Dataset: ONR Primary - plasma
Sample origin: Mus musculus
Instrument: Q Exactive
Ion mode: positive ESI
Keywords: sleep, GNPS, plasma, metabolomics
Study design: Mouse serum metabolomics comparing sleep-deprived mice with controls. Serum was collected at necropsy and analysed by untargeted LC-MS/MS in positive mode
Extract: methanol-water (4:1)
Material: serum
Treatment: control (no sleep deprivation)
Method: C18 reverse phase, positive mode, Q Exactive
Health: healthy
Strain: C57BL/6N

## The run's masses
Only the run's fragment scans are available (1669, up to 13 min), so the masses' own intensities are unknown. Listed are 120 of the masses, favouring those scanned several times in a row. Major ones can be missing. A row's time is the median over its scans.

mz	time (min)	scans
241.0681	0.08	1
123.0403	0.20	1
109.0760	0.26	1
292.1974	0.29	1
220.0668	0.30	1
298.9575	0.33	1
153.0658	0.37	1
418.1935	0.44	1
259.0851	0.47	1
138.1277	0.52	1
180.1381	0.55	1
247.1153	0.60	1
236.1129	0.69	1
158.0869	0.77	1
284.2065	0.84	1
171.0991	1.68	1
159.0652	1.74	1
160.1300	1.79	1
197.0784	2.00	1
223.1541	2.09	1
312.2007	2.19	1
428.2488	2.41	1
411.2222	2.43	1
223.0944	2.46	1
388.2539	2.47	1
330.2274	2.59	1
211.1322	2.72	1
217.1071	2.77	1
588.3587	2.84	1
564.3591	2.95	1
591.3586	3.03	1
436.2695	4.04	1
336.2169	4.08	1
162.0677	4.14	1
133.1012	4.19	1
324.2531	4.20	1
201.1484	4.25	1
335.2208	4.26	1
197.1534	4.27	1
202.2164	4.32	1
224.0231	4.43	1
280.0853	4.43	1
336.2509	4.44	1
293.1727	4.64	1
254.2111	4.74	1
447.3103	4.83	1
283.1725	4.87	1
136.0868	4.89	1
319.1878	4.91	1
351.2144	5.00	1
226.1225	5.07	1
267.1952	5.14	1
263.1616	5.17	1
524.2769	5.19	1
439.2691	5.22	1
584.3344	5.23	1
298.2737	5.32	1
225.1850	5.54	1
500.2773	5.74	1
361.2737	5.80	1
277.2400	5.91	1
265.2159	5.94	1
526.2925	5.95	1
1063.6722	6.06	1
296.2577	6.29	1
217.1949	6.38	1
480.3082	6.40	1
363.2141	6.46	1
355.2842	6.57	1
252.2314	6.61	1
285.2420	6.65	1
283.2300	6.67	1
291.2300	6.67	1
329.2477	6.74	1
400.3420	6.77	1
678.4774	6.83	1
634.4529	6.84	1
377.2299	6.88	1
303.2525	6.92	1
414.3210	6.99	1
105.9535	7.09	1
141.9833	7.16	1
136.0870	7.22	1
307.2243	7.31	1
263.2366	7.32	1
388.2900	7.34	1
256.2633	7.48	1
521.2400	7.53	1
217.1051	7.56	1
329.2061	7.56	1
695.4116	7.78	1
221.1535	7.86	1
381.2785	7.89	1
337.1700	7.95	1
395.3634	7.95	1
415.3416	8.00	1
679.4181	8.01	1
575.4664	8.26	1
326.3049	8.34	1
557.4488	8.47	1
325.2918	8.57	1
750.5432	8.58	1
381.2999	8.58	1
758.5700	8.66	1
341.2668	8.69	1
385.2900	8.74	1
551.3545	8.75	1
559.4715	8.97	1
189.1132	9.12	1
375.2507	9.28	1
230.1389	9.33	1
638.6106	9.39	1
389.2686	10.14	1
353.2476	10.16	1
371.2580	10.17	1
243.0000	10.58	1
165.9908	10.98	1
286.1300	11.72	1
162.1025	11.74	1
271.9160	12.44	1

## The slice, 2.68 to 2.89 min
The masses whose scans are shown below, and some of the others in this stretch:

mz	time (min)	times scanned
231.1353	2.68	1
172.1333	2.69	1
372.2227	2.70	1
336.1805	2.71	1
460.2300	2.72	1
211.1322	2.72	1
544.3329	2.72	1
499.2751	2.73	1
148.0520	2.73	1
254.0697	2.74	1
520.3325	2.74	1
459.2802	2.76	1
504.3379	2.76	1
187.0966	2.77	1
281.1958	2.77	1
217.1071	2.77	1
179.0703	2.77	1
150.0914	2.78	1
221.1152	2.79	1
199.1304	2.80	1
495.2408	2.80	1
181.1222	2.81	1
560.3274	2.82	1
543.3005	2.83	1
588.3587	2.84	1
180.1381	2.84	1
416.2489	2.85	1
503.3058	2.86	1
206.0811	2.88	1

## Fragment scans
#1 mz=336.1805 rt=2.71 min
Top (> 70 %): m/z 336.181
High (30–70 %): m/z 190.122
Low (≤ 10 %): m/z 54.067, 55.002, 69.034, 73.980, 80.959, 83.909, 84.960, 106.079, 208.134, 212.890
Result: Ion C18H26NO5+, likely [M+H]+ of C18H25NO5; structure open. A better scan would help confirm this.
Possible structures for C18H25NO5 [M+H]+ (probability):
CC(C)(C)OC(=O)Nc1ccc(O)cc1C1(C(=O)O)CCCCC1: 0.09
COc1ccc(C2(C(=O)O)CCCC2)c(NC(=O)OC(C)(C)C)c1: 0.04
COc1ccc(NC(=O)OC(C)(C)C)c(C2(C(=O)O)CCCC2)c1: 0.04
CC(C)(C)OC(=O)Nc1c(O)cccc1C1(C(=O)O)CCCCC1: 0.04
none of these: 0.79
Peak formulas, by exact mass:
m/z 69.034 C4H5O+
m/z 190.122 C12H16NO+
m/z 208.134 C12H18NO2+
m/z 336.181 precursor

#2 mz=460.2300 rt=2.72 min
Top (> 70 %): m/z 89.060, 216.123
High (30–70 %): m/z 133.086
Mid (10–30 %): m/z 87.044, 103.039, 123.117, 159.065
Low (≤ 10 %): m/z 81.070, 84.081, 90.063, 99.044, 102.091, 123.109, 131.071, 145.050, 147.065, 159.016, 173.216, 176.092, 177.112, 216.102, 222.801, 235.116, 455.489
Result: Ranked ion formulas (unconfirmed): C18H39NO10P+ 0.55. Under C18H39NO10P+: fragment formulas: 216.123 C10H18NO4+, 177.112 C8H17O4+, 159.065 C7H11O4+, 145.050 C6H9O4+, 133.086 C6H13O3+, 123.117 C9H15+, 103.039 C4H7O3+, 102.091 C5H12NO+, 89.060 C4H9O2+, 87.044 C4H7O2+, 84.081 C5H10N+. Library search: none.

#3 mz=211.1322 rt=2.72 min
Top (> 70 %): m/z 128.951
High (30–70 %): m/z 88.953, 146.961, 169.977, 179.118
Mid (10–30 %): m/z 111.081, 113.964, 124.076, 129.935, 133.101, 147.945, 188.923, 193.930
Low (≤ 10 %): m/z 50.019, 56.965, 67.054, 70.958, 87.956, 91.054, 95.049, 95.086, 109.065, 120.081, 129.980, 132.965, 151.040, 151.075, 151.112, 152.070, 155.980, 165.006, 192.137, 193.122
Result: Ion formula probably C12H19O3+. A better scan would help confirm this. Much of the strong signal is not assigned to this ion.

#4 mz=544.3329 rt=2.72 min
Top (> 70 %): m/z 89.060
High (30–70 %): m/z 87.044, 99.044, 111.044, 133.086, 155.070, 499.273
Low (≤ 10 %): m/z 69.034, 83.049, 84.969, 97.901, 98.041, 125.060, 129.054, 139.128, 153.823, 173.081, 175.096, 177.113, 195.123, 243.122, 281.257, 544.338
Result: Ion formula probably C24H50NO12+.
Peak formulas, by exact mass:
m/z 69.034 C4H5O+
m/z 83.049 C5H7O+
m/z 87.044 C4H7O2+
m/z 89.060 C4H9O2+
m/z 99.044 C5H7O2+
m/z 111.044 C6H7O2+
m/z 125.060 C7H9O2+
m/z 129.054 C6H9O3+
m/z 133.086 C6H13O3+
m/z 155.070 C8H11O3+
m/z 173.081 C8H13O4+
m/z 175.096 C8H15O4+
m/z 177.113 C8H17O4+
m/z 195.123 C8H19O5+
m/z 243.122 C12H19O5+
m/z 499.273 C22H43O12+ loss of C2H7N
m/z 544.338 precursor

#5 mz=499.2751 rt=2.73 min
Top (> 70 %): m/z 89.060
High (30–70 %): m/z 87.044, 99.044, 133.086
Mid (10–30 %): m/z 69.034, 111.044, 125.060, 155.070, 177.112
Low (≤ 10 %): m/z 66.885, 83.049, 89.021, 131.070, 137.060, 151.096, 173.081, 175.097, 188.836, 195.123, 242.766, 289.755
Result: Ion C22H43O12+, likely [M+H]+ of C22H42O12; structure open.
Possible structures for C22H42O12 [M+H]+ (probability):
OCCOCCOCCOCCOC1COC2C(OCCOCCOCCOCCO)COC12: 0.43
O=C(CCCCC(=O)OCCOCCOCCOCCO)OCCOCCOCCOCCO: 0.11
none of these: 0.46
Peak formulas, by exact mass:
m/z 69.034 C4H5O+
m/z 83.049 C5H7O+
m/z 87.044 C4H7O2+
m/z 89.060 C4H9O2+
m/z 99.044 C5H7O2+
m/z 111.044 C6H7O2+
m/z 125.060 C7H9O2+
m/z 131.070 C6H11O3+
m/z 133.086 C6H13O3+
m/z 137.060 C8H9O2+
m/z 155.070 C8H11O3+
m/z 173.081 C8H13O4+
m/z 177.112 C8H17O4+
m/z 195.123 C8H19O5+

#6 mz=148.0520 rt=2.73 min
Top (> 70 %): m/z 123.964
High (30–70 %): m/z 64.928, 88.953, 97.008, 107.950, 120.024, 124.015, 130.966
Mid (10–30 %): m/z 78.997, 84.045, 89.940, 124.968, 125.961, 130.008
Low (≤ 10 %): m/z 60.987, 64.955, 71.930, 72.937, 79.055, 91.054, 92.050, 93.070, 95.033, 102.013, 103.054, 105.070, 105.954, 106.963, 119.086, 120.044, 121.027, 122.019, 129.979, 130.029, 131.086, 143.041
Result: By mass alone: 91.054 C7H7+, 84.045 C4H6NO+. Formula: undetermined. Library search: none.

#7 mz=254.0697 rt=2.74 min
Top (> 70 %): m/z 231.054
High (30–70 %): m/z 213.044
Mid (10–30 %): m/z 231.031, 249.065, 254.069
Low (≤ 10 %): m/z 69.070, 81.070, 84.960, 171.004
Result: Reads as metal adduct ion.

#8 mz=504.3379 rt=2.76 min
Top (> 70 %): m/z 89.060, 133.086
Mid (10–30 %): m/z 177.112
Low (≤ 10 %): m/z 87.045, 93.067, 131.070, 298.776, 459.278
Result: Tentatively CCOCCOCCOCCOCCOCCOCCOCCOCCOCCOCCO (C22H46O11, [M+NH4]+).
Possible structures for C22H46O11 [M+NH4]+ (probability):
CCOCCOCCOCCOCCOCCOCCOCCOCCOCCOCCO: 0.64
OCCOCCOCCOCCOCCCCOCCOCCOCCOCCOCCO: 0.03
none of these: 0.33
Peak formulas, by exact mass:
m/z 87.045 C4H7O2+
m/z 89.060 C4H9O2+
m/z 131.070 C6H11O3+
m/z 133.086 C6H13O3+
m/z 177.112 C8H17O4+

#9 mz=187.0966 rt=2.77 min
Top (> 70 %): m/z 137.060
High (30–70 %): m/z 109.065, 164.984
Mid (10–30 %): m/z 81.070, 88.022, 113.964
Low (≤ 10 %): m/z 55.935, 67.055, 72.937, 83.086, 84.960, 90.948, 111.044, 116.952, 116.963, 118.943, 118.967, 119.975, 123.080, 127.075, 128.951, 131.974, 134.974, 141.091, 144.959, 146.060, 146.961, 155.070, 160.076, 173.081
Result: Ion C9H15O4+, likely [M+H]+ of C9H14O4; structure open.
Peak formulas, by exact mass:
m/z 81.070 C6H9+
m/z 83.086 C6H11+
m/z 109.065 C7H9O+ loss of C2H6O3
m/z 137.060 C8H9O2+

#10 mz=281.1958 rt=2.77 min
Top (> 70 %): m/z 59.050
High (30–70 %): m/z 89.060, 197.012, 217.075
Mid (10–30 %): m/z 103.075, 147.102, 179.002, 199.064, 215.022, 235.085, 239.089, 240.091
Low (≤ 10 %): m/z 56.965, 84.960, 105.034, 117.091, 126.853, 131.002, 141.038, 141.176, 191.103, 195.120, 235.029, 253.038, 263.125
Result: Ion C13H29O6+, likely [M+H]+ of C13H28O6; structure open. Much of the strong signal is not assigned to this ion.

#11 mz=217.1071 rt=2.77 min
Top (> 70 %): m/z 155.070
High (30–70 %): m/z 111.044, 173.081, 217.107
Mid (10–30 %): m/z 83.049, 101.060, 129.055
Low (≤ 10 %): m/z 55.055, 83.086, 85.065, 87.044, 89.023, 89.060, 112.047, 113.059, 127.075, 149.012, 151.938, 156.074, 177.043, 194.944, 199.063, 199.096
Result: The ion is C10H17O5+.
Peak formulas, by exact mass:
m/z 55.055 C4H7+
m/z 83.049 C5H7O+
m/z 89.060 C4H9O2+
m/z 101.060 C5H9O2+
m/z 111.044 C6H7O2+
m/z 127.075 C7H11O2+ loss of C3H6O3
m/z 129.055 C6H9O3+ loss of C4H8O2
m/z 155.070 C8H11O3+ loss of C2H6O2
m/z 173.081 C8H13O4+ loss of C2H4O
m/z 199.096 C10H15O4+ loss of H2O
m/z 217.107 precursor

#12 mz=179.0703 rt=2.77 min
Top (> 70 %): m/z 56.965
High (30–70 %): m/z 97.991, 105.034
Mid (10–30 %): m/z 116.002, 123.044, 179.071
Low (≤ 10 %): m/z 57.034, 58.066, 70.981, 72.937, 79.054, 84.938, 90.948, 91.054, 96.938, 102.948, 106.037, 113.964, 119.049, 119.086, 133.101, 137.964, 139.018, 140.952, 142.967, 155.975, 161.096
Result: Ion formula probably C10H11O3+. This spectrum alone may not be enough to confirm it. Much of the strong signal is not assigned to this ion.

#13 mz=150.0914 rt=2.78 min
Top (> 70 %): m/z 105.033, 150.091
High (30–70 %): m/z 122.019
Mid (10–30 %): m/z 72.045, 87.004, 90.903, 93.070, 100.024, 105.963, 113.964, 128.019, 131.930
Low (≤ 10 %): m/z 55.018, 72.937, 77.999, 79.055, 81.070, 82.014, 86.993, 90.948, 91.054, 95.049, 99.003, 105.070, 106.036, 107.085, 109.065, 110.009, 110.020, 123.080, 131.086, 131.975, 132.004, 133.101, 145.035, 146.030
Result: Tentatively [hydroxy(phenyl)methylidene]-dimethylazanium, C[N+](C)=C(O)c1ccccc1 (C9H11NO, [M+H]+).

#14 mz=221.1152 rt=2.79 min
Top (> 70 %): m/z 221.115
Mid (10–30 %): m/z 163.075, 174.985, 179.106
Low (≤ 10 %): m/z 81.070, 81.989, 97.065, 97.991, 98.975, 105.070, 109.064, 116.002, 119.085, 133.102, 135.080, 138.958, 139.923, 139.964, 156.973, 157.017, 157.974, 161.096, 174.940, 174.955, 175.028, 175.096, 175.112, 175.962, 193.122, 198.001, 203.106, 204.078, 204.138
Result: By mass alone: 135.080 C9H11O+, 97.065 C6H9O+, 81.070 C6H9+. Formula: undetermined. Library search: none.

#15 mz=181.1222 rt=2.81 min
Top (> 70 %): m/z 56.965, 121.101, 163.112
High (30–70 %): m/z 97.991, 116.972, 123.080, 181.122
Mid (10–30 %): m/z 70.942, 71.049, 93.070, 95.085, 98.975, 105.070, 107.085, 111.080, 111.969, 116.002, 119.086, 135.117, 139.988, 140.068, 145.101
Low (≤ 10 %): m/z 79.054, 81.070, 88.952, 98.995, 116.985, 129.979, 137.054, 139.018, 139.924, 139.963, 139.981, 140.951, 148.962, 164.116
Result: Tentatively Dihydroactinidiolide, CC1(C)CCCC2(C)OC(=O)C=C12 (C11H16O2, [M+H]+).
Possible structures for C11H16O2 [M+H]+ (probability):
Dihydroactinidiolide, CC1(C)CCCC2(C)OC(=O)C=C12: 0.56
6,6,8-trimethyl-2-oxabicyclo[3.3.1]non-7-en-3-one, CC1=CC(C)(C)C2CC(=O)OC1C2: 0.03
5-(but-3-en-1-yl)-3-propylfuran-2(5H)-one, C=CCCC1C=C(CCC)C(=O)O1: 0.03
none of these: 0.38
Peak formulas, by exact mass:
m/z 71.049 C4H7O+
m/z 79.054 C6H7+
m/z 81.070 C6H9+
m/z 93.070 C7H9+ loss of C4H8O2
m/z 95.085 C7H11+ loss of C4H6O2
m/z 105.070 C8H9+ loss of C3H8O2
m/z 107.085 C8H11+ loss of C3H6O2
m/z 111.080 C7H11O+ loss of C4H6O
m/z 119.086 C9H11+ loss of C2H6O2
m/z 121.101 C9H13+ loss of C2H4O2
m/z 123.080 C8H11O+ loss of C3H6O
m/z 135.117 C10H15+ loss of CH2O2
m/z 145.101 C11H13+ loss of 2 H2O
m/z 163.112 C11H15O+ loss of H2O
m/z 181.122 precursor

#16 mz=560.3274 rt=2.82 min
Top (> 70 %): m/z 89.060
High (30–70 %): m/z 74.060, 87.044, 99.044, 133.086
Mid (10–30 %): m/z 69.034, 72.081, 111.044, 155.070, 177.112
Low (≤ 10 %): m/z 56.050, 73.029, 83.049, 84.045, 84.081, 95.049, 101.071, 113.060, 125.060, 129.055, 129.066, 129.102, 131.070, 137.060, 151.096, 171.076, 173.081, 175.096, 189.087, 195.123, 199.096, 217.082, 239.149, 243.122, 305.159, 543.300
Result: The ion is C24H50NO13+.
Peak formulas, by exact mass:
m/z 69.034 C4H5O+
m/z 73.029 C3H5O2+
m/z 83.049 C5H7O+
m/z 87.044 C4H7O2+
m/z 89.060 C4H9O2+
m/z 95.049 C6H7O+
m/z 99.044 C5H7O2+
m/z 111.044 C6H7O2+
m/z 125.060 C7H9O2+
m/z 129.055 C6H9O3+
m/z 131.070 C6H11O3+
m/z 133.086 C6H13O3+
m/z 137.060 C8H9O2+
m/z 155.070 C8H11O3+
m/z 173.081 C8H13O4+
m/z 177.112 C8H17O4+
m/z 199.096 C10H15O4+
m/z 305.159 C14H25O7+
m/z 543.300 C24H47O13+ loss of NH3

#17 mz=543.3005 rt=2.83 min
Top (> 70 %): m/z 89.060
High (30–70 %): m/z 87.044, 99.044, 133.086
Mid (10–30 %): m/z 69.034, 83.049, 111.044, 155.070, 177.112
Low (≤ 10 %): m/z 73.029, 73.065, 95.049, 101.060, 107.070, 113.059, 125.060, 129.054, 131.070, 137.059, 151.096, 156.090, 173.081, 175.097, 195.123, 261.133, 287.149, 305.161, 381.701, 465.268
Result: The ion is C24H47O13+.
Peak formulas, by exact mass:
m/z 69.034 C4H5O+
m/z 83.049 C5H7O+
m/z 87.044 C4H7O2+
m/z 89.060 C4H9O2+
m/z 99.044 C5H7O2+
m/z 111.044 C6H7O2+
m/z 125.060 C7H9O2+
m/z 131.070 C6H11O3+
m/z 133.086 C6H13O3+
m/z 155.070 C8H11O3+
m/z 173.081 C8H13O4+
m/z 177.112 C8H17O4+

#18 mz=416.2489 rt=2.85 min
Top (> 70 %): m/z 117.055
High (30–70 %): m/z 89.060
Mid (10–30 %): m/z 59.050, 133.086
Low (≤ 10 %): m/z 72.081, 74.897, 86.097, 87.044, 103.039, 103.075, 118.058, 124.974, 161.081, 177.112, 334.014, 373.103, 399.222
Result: Likely COC(=O)COCCOCCOCCOCCOCCOCCOCCO (C17H34O10, [M+NH4]+).
Possible structures for C17H34O10 [M+NH4]+ (probability):
COC(=O)COCCOCCOCCOCCOCCOCCOCCO: 0.70
O=C(O)CCOCCOCCOCCOCCOCCOCCOCCO: 0.04
none of these: 0.26
Peak formulas, by exact mass:
m/z 59.050 C3H7O+
m/z 89.060 C4H9O2+
m/z 117.055 C5H9O3+
m/z 133.086 C6H13O3+
m/z 161.081 C7H13O4+
m/z 177.112 C8H17O4+

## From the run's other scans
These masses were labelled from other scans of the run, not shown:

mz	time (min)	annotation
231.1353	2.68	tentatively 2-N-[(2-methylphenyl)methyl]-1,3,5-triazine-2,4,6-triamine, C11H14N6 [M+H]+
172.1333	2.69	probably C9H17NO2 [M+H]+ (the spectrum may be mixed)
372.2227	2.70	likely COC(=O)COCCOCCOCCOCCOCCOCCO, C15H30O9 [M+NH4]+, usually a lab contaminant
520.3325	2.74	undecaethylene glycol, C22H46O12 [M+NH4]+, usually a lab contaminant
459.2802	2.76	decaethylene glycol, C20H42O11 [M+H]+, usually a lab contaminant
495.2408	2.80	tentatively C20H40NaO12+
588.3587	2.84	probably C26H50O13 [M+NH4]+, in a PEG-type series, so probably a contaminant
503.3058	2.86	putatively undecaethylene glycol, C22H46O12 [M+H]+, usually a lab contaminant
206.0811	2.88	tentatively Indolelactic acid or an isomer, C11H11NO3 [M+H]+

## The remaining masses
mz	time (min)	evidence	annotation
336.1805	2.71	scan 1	probably C18H25NO5 [M+H]+
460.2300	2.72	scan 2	not assigned
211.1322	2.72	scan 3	tentatively C12H19O3+ (the spectrum may be mixed)
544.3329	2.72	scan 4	tentatively C24H50NO12+, in a PEG-type series, so probably a contaminant
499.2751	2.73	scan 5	probably C22H42O12 [M+H]+, in a PEG-type series, so probably a contaminant
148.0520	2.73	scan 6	not assigned
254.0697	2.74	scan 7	probably a metal adduct ion
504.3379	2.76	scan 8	tentatively CCOCCOCCOCCOCCOCCOCCOCCOCCOCCOCCO, C22H46O11 [M+NH4]+, usually a lab contaminant
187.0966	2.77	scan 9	probably C9H14O4 [M+H]+
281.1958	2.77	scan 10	probably C13H28O6 [M+H]+ (the spectrum may be mixed)
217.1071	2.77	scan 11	C10H17O5+
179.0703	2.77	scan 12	tentatively C10H11O3+ (the spectrum may be mixed)
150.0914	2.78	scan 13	tentatively [hydroxy(phenyl)methylidene]-dimethylazanium, C9H11NO [M+H]+
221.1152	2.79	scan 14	not assigned
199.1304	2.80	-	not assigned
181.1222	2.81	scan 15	tentatively Dihydroactinidiolide, C11H16O2 [M+H]+
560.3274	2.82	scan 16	C24H50NO13+
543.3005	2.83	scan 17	C24H47O13+, in a PEG-type series, so probably a contaminant
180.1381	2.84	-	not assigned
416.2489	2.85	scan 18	likely COC(=O)COCCOCCOCCOCCOCCOCCOCCO, C17H34O10 [M+NH4]+, usually a lab contaminant